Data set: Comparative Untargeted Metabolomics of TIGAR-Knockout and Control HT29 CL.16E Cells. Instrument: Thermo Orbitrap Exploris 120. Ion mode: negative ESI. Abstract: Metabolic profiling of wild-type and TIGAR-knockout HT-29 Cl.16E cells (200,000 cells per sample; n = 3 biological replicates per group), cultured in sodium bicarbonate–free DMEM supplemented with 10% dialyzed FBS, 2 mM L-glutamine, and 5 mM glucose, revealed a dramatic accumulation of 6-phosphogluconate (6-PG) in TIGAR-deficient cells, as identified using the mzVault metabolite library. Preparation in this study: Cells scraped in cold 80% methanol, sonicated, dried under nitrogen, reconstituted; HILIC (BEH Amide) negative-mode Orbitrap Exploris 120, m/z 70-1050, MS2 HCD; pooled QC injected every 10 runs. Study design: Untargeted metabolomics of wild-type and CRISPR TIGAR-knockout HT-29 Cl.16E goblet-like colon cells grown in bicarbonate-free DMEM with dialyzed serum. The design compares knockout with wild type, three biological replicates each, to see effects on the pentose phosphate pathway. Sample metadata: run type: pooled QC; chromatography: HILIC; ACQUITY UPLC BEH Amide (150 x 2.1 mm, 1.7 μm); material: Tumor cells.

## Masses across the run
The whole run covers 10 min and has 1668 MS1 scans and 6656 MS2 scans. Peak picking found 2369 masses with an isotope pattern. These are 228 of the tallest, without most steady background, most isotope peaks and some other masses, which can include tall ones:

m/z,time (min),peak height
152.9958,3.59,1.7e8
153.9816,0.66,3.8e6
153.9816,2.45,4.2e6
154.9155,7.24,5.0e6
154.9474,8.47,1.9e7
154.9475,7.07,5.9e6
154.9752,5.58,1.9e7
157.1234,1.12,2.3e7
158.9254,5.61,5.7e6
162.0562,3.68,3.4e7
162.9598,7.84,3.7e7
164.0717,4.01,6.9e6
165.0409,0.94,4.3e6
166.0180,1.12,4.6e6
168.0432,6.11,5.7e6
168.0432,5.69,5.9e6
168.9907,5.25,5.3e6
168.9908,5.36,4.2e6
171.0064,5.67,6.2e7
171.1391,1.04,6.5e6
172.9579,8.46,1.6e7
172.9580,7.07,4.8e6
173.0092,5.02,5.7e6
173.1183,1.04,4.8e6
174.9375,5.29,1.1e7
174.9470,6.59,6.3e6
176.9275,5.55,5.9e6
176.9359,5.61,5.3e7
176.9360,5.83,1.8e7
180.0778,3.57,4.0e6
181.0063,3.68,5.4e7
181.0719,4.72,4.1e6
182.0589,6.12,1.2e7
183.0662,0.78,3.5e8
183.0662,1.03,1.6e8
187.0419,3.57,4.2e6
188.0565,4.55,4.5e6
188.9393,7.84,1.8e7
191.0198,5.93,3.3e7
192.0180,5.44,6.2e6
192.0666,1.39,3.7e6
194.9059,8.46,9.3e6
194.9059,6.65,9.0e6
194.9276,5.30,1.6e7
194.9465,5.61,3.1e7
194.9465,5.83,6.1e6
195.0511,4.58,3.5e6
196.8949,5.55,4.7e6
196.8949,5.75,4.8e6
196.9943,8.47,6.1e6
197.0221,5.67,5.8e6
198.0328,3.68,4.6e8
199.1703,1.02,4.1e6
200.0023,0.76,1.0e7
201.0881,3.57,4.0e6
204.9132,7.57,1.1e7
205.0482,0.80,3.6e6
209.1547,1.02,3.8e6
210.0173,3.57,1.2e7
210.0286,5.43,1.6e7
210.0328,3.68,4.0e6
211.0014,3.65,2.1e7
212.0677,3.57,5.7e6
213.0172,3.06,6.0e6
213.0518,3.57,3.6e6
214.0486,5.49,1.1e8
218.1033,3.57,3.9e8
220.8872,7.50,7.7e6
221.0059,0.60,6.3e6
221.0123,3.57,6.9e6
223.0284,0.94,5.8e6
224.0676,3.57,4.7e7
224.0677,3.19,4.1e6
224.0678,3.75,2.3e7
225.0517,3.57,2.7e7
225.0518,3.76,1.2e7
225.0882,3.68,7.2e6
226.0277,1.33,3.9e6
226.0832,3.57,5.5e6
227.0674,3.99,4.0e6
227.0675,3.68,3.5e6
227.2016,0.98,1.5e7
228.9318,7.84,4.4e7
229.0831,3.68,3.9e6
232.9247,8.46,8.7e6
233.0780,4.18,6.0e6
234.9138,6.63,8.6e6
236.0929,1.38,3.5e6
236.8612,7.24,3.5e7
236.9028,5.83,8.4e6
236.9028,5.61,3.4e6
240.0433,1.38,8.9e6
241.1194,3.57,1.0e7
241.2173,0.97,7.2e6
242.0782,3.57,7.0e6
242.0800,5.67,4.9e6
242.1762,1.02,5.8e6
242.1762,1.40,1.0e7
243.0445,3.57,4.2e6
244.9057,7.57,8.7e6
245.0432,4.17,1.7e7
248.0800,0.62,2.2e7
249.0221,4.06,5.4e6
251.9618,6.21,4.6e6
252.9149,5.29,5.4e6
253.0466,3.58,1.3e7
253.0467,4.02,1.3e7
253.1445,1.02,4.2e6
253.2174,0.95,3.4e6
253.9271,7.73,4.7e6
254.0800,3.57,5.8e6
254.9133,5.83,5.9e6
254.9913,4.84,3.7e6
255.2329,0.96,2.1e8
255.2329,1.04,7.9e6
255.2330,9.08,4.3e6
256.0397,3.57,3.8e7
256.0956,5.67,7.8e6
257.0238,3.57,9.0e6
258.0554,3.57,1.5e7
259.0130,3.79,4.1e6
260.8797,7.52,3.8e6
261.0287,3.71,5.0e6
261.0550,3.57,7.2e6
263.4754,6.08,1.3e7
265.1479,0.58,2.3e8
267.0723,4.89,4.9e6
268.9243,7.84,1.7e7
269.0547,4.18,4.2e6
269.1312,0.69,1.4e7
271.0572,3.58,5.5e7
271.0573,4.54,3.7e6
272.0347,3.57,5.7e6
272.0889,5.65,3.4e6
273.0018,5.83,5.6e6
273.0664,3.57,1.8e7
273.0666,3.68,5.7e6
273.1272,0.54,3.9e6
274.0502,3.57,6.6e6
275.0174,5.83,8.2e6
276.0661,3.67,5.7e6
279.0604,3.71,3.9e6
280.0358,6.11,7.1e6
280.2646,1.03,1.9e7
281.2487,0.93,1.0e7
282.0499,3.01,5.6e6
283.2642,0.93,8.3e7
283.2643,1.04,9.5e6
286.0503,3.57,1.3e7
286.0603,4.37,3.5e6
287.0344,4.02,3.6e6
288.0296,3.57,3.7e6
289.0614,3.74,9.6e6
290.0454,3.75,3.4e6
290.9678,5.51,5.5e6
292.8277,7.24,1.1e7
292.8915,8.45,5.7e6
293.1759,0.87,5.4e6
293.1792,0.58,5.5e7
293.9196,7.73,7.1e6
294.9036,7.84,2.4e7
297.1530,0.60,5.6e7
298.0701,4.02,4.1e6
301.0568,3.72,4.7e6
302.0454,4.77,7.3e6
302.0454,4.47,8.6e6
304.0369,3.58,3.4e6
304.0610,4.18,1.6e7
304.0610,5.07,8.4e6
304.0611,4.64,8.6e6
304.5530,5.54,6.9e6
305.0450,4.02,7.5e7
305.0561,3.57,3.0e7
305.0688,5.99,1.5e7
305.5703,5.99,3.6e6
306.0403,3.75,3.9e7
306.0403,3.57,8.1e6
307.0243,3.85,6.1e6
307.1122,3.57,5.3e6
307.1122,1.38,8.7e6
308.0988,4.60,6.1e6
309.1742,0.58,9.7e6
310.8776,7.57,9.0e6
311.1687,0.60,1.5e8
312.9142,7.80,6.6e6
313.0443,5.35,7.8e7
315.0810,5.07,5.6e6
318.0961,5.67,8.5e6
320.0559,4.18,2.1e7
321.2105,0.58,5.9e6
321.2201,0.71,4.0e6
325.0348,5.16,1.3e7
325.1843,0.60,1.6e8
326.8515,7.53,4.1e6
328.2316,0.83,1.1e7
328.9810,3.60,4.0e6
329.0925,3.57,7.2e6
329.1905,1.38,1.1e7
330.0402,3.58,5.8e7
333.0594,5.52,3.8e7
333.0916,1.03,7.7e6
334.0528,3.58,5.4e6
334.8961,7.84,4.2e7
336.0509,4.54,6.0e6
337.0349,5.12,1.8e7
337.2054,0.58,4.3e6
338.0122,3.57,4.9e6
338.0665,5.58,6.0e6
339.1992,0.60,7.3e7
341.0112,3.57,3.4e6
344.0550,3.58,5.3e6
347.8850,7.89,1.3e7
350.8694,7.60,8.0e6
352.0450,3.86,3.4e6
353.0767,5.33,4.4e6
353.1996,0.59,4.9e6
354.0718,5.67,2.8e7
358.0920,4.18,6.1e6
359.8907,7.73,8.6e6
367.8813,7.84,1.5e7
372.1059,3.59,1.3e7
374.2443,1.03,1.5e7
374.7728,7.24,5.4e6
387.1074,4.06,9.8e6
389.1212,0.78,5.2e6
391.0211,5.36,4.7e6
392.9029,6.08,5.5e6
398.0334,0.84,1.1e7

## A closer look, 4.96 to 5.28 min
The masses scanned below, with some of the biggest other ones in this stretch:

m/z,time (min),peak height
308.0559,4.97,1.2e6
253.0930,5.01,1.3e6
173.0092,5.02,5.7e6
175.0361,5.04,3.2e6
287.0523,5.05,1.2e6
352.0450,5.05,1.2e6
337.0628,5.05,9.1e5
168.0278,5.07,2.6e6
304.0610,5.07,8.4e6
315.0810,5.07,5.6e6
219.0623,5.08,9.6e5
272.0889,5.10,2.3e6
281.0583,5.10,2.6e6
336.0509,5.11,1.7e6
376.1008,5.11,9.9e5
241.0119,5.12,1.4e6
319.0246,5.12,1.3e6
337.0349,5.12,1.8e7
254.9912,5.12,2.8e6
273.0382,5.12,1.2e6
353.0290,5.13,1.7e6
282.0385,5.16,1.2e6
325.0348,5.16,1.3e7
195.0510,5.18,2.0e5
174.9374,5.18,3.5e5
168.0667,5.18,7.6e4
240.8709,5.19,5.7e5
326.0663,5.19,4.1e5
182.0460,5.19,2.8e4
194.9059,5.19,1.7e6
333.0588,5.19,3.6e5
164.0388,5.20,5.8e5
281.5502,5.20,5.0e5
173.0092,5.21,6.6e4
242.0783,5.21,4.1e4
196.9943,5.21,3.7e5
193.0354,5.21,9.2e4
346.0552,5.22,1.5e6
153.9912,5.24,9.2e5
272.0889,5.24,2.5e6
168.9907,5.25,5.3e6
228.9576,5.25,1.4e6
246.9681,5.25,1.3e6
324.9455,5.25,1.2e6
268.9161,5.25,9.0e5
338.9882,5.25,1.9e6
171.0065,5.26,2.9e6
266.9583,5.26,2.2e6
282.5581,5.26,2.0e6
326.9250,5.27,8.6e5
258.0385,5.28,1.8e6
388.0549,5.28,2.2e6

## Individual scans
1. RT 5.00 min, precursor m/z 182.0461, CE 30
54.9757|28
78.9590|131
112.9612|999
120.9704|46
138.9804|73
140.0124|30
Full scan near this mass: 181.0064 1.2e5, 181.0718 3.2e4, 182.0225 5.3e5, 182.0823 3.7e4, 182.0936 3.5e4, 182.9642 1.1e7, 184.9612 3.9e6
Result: Tentative composition C8H8NO4-. Another ion of the same compound would help confirm this. Some main peaks are unassigned, so the spectrum may be mixed. The spectrum may be mixed.

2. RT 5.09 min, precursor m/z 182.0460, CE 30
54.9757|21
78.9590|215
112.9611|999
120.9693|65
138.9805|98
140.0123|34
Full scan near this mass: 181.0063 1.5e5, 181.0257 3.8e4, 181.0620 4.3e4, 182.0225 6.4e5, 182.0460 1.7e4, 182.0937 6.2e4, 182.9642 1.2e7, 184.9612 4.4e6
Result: Tentative composition C8H8NO4-. Another ion of the same compound would help confirm this. Some main peaks are unassigned, so the spectrum may be mixed. The spectrum may be mixed.

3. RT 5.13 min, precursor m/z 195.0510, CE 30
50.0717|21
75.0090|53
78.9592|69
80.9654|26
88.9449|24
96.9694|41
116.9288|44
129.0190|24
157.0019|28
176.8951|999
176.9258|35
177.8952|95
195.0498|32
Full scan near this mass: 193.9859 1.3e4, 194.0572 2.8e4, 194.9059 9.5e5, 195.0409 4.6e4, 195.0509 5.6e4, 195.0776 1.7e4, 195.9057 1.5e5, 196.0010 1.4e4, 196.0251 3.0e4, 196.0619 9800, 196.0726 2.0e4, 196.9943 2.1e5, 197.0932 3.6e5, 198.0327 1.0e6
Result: Composition C6H11O7-; not identified further. This scan alone may not settle the call. The spectrum may be mixed.

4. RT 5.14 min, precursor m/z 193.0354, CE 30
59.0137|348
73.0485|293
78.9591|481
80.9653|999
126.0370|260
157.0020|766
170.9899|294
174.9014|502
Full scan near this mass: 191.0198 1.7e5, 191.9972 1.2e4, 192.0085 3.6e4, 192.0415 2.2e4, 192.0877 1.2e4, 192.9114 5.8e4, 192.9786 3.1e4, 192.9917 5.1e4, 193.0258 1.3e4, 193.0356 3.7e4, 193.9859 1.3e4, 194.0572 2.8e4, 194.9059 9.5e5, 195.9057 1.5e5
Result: Likely inorganic or metal-containing ion. Estimated probability 0.80. The spectrum may be mixed.

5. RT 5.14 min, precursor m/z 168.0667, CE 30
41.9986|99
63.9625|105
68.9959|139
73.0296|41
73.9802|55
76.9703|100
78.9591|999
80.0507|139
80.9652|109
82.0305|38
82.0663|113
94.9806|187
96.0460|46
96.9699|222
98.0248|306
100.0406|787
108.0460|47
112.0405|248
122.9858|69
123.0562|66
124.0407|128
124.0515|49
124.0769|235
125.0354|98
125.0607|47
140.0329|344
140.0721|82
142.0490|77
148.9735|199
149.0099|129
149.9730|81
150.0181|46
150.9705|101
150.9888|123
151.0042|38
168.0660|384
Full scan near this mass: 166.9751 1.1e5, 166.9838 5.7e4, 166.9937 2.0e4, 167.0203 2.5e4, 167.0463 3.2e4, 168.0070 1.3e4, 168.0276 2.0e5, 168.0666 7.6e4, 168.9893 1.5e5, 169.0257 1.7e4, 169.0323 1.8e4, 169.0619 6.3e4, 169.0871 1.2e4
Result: Tentative composition C8H10NO3-. The spectrum may be mixed.

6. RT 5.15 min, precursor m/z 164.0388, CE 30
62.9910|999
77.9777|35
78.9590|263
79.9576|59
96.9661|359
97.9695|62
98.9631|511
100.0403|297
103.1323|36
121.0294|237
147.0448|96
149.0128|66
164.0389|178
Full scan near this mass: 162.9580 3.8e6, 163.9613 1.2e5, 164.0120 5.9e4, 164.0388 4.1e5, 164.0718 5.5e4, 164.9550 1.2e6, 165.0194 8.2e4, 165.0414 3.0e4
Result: Likely formula C5H11NO3S ([M-H]-, ion C5H10NO3S-).

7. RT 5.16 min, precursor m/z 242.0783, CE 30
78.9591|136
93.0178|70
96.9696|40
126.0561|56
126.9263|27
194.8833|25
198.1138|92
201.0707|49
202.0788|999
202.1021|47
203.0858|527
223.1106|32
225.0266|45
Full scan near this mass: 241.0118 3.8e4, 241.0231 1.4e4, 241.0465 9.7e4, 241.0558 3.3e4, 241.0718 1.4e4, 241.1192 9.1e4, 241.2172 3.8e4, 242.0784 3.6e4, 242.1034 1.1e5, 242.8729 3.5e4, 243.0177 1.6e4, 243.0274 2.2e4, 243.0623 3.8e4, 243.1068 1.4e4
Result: Tentative composition C9H12N3O5-. This scan alone may not settle the call. Some main peaks are unassigned, so the spectrum may be mixed. The spectrum may be mixed.

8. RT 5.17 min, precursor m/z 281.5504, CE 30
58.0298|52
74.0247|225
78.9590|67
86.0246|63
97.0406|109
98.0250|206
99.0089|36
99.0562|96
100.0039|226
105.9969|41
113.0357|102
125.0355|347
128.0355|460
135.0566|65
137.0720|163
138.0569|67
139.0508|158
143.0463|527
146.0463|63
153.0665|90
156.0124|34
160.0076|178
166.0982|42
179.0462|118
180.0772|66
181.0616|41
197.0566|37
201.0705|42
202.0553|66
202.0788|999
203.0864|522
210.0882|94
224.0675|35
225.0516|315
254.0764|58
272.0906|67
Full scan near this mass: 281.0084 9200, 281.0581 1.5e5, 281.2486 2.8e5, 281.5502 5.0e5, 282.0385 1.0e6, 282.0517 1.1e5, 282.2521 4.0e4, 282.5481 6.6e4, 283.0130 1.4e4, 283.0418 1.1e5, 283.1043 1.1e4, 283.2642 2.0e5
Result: Low-mass fragments fit 74.0247 C2H4NO2-, 58.0298 C2H4NO-. Often a marker: 74.0247 (glycinate); isomers are possible. The spectrum may be mixed.

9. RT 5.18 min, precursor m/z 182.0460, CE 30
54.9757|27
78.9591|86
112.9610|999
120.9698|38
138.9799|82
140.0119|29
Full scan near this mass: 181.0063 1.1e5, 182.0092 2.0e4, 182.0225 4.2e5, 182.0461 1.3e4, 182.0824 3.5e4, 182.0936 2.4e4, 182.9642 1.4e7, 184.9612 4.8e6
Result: Tentative composition C8H8NO4-. Another ion of the same compound would help confirm this. Some main peaks are unassigned, so the spectrum may be mixed. The spectrum may be mixed.

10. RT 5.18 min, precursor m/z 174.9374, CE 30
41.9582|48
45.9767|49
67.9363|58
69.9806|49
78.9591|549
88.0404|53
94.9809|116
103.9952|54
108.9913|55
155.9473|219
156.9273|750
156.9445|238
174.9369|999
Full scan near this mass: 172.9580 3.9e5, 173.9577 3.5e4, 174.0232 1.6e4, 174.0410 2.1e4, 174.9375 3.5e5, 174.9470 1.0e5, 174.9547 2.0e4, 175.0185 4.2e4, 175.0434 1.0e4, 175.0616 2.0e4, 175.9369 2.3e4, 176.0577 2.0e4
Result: Likely inorganic or metal-containing ion. Estimated probability 0.80.

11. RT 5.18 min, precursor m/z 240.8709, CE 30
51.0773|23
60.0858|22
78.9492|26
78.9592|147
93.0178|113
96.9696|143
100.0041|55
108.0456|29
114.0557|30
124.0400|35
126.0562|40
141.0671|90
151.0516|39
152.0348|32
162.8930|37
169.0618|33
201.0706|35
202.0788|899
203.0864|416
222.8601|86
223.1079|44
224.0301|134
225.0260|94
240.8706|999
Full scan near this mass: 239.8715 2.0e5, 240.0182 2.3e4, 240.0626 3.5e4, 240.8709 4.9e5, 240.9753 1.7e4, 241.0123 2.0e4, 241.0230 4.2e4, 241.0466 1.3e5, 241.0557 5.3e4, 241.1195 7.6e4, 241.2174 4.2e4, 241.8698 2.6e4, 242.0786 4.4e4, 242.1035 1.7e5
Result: No confident match or formula.

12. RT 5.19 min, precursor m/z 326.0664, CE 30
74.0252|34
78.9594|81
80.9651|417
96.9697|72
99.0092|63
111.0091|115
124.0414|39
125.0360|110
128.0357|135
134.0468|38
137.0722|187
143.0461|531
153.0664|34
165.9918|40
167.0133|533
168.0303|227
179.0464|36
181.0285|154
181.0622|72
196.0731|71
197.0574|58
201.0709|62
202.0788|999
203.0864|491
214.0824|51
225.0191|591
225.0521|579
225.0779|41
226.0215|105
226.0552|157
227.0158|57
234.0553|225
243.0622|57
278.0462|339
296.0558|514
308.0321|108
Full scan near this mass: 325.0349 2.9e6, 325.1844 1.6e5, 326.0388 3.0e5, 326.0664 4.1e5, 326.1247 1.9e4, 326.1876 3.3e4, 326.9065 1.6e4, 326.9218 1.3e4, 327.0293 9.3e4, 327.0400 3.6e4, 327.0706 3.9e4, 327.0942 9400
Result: Mass differences fit CH2O to 296.0558. Low-mass fragments fit 143.0461 C5H7N2O3-, 137.0722 C7H9N2O-, 128.0357 C5H6NO3-, 125.0360 C5H5N2O2-, 111.0091 C5H3O3-.

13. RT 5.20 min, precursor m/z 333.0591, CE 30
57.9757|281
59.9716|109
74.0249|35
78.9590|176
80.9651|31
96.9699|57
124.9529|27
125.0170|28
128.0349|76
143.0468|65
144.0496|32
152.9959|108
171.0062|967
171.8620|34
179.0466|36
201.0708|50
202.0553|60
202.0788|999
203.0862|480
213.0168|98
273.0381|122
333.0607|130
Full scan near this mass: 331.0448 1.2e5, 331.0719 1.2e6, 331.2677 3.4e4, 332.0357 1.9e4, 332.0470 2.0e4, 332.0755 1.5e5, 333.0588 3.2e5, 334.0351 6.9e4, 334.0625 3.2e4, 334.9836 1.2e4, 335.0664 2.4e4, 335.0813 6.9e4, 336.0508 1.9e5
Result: Mass differences fit C2H4O2 to 273.0381, C6H10O5 to 171.0062, C6H12O6 to 152.9959. Low-mass fragments fit 128.0349 C5H6NO3-.

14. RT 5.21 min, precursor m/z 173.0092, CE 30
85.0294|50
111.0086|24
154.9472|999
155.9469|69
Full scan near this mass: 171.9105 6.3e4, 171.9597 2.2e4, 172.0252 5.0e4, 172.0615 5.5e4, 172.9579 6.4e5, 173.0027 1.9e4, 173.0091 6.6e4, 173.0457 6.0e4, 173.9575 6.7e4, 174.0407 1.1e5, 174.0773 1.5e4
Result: Composition C6H5O6-; not identified further. This scan alone may not settle the call. Some main peaks are unassigned, so the spectrum may be mixed. The spectrum may be mixed.

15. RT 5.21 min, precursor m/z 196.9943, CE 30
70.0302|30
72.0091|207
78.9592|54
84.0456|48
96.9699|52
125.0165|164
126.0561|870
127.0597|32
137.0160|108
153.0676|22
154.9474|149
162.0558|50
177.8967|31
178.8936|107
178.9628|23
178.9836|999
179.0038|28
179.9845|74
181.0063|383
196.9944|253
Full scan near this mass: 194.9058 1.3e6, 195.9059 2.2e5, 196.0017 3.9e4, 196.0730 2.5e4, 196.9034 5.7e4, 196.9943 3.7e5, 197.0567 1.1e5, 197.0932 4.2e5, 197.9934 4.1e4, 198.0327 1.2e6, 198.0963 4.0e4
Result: Mass differences fit H2O to 178.9836. The spectrum may be mixed.

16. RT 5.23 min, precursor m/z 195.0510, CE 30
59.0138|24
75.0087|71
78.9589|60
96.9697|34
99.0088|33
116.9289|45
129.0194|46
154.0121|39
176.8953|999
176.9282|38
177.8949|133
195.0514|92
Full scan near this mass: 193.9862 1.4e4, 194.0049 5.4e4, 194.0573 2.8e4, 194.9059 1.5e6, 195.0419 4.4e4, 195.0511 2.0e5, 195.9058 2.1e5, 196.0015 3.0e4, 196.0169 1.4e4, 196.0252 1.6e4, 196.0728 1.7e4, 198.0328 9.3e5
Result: Composition C6H11O7-; not identified further. This scan alone may not settle the call. The spectrum may be mixed.

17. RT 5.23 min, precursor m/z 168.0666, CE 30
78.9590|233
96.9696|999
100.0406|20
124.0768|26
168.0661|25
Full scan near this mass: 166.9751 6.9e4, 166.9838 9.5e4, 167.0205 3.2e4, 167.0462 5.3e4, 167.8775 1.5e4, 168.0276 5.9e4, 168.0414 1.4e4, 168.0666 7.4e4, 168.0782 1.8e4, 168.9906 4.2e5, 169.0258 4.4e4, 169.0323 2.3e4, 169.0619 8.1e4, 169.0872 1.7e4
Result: Tentative composition C8H10NO3-. This scan alone may not settle the call. Some main peaks are unassigned, so the spectrum may be mixed. The spectrum may be mixed.

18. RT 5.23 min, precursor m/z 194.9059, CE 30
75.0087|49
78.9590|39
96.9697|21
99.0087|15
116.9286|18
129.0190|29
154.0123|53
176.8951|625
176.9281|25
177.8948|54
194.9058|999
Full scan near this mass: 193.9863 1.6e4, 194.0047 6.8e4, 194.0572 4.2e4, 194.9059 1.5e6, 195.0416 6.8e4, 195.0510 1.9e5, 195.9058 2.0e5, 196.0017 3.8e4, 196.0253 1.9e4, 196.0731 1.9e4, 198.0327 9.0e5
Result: Likely inorganic or metal-containing ion. Estimated probability 0.80.

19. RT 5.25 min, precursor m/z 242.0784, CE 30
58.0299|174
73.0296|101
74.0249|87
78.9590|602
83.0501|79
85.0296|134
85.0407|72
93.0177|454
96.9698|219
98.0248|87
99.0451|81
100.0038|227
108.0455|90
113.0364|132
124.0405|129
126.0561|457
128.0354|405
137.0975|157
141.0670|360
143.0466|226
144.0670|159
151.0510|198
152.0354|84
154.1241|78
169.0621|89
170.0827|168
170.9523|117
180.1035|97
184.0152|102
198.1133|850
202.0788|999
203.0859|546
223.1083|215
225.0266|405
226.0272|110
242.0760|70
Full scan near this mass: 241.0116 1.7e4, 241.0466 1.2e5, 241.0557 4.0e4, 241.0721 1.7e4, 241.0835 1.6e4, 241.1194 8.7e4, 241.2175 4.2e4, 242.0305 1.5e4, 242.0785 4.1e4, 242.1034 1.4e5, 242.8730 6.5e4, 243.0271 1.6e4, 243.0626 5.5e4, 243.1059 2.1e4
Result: Low-mass fragments fit 169.0621 C7H9N2O3-, 144.0670 C6H10NO3-, 143.0466 C5H7N2O3-, 141.0670 C6H9N2O2-, 128.0354 C5H6NO3-, 126.0561 C6H8NO2-, 124.0405 C6H6NO2-, 108.0455 C6H6NO-, 100.0038 C3H2NO3-, 99.0451 C5H7O2-, 98.0248 C4H4NO2-, 85.0407 C3H5N2O-, 85.0296 C4H5O2-, 83.0501 C5H7O-, 74.0249 C2H4NO2-, 73.0296 C3H5O2-, 58.0299 C2H4NO-. The spectrum may be mixed.

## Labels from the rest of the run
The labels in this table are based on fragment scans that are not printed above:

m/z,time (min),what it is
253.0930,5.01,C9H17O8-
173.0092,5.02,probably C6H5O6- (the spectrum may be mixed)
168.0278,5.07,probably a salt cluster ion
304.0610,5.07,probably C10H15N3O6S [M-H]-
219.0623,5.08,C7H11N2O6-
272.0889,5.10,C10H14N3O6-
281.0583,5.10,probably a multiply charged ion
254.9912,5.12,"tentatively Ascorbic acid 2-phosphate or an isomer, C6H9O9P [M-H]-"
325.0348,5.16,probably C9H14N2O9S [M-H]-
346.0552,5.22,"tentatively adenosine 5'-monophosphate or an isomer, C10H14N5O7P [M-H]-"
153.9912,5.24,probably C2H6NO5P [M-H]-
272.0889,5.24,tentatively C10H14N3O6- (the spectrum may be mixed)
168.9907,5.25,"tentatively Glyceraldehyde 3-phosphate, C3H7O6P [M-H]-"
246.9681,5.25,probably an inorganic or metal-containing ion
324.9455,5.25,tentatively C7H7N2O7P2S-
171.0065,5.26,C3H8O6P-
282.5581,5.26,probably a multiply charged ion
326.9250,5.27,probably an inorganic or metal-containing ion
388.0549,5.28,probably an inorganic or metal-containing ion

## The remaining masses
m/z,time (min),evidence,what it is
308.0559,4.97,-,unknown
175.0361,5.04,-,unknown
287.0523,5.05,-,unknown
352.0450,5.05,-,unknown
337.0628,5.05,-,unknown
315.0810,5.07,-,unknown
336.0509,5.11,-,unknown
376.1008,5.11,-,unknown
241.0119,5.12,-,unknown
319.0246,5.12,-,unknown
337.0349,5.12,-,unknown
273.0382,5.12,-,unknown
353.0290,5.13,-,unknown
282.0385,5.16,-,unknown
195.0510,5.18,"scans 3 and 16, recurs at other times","probably C6H11O7- (the spectrum may be mixed) (perhaps background, or a peak's tail)"
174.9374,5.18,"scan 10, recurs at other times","probably an inorganic or metal-containing ion (perhaps background, or a peak's tail)"
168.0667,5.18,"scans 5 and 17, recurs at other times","tentatively C8H10NO3- (the spectrum may be mixed) (perhaps background, or a peak's tail)"
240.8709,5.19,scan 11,unknown
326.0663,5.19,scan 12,unknown
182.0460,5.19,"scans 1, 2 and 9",tentatively C8H8NO4- (the spectrum may be mixed)
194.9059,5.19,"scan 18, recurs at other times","probably an inorganic or metal-containing ion (perhaps background, or a peak's tail)"
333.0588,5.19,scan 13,unknown
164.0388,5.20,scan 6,probably C5H11NO3S [M-H]-
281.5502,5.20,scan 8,unknown
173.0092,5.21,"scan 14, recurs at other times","probably C6H5O6- (the spectrum may be mixed) (perhaps background, or a peak's tail)"
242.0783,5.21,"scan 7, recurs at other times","tentatively C9H12N3O5- (the spectrum may be mixed) (perhaps background, or a peak's tail)"
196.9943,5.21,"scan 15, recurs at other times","unknown (perhaps background, or a peak's tail)"
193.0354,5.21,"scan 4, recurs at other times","probably an inorganic or metal-containing ion (perhaps background, or a peak's tail)"
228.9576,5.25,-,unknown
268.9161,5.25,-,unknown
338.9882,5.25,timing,probably [2M-H]- of the molecule that gives 168.9907 (tentatively Glyceraldehyde 3-phosphate)
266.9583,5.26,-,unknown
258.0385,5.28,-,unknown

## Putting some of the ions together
- At 5.25 min, 2 masses probably come from one molecule, tentatively Glyceraldehyde 3-phosphate (C3H7O6P): 168.9907 [M-H]- and 338.9882 [2M-H]-.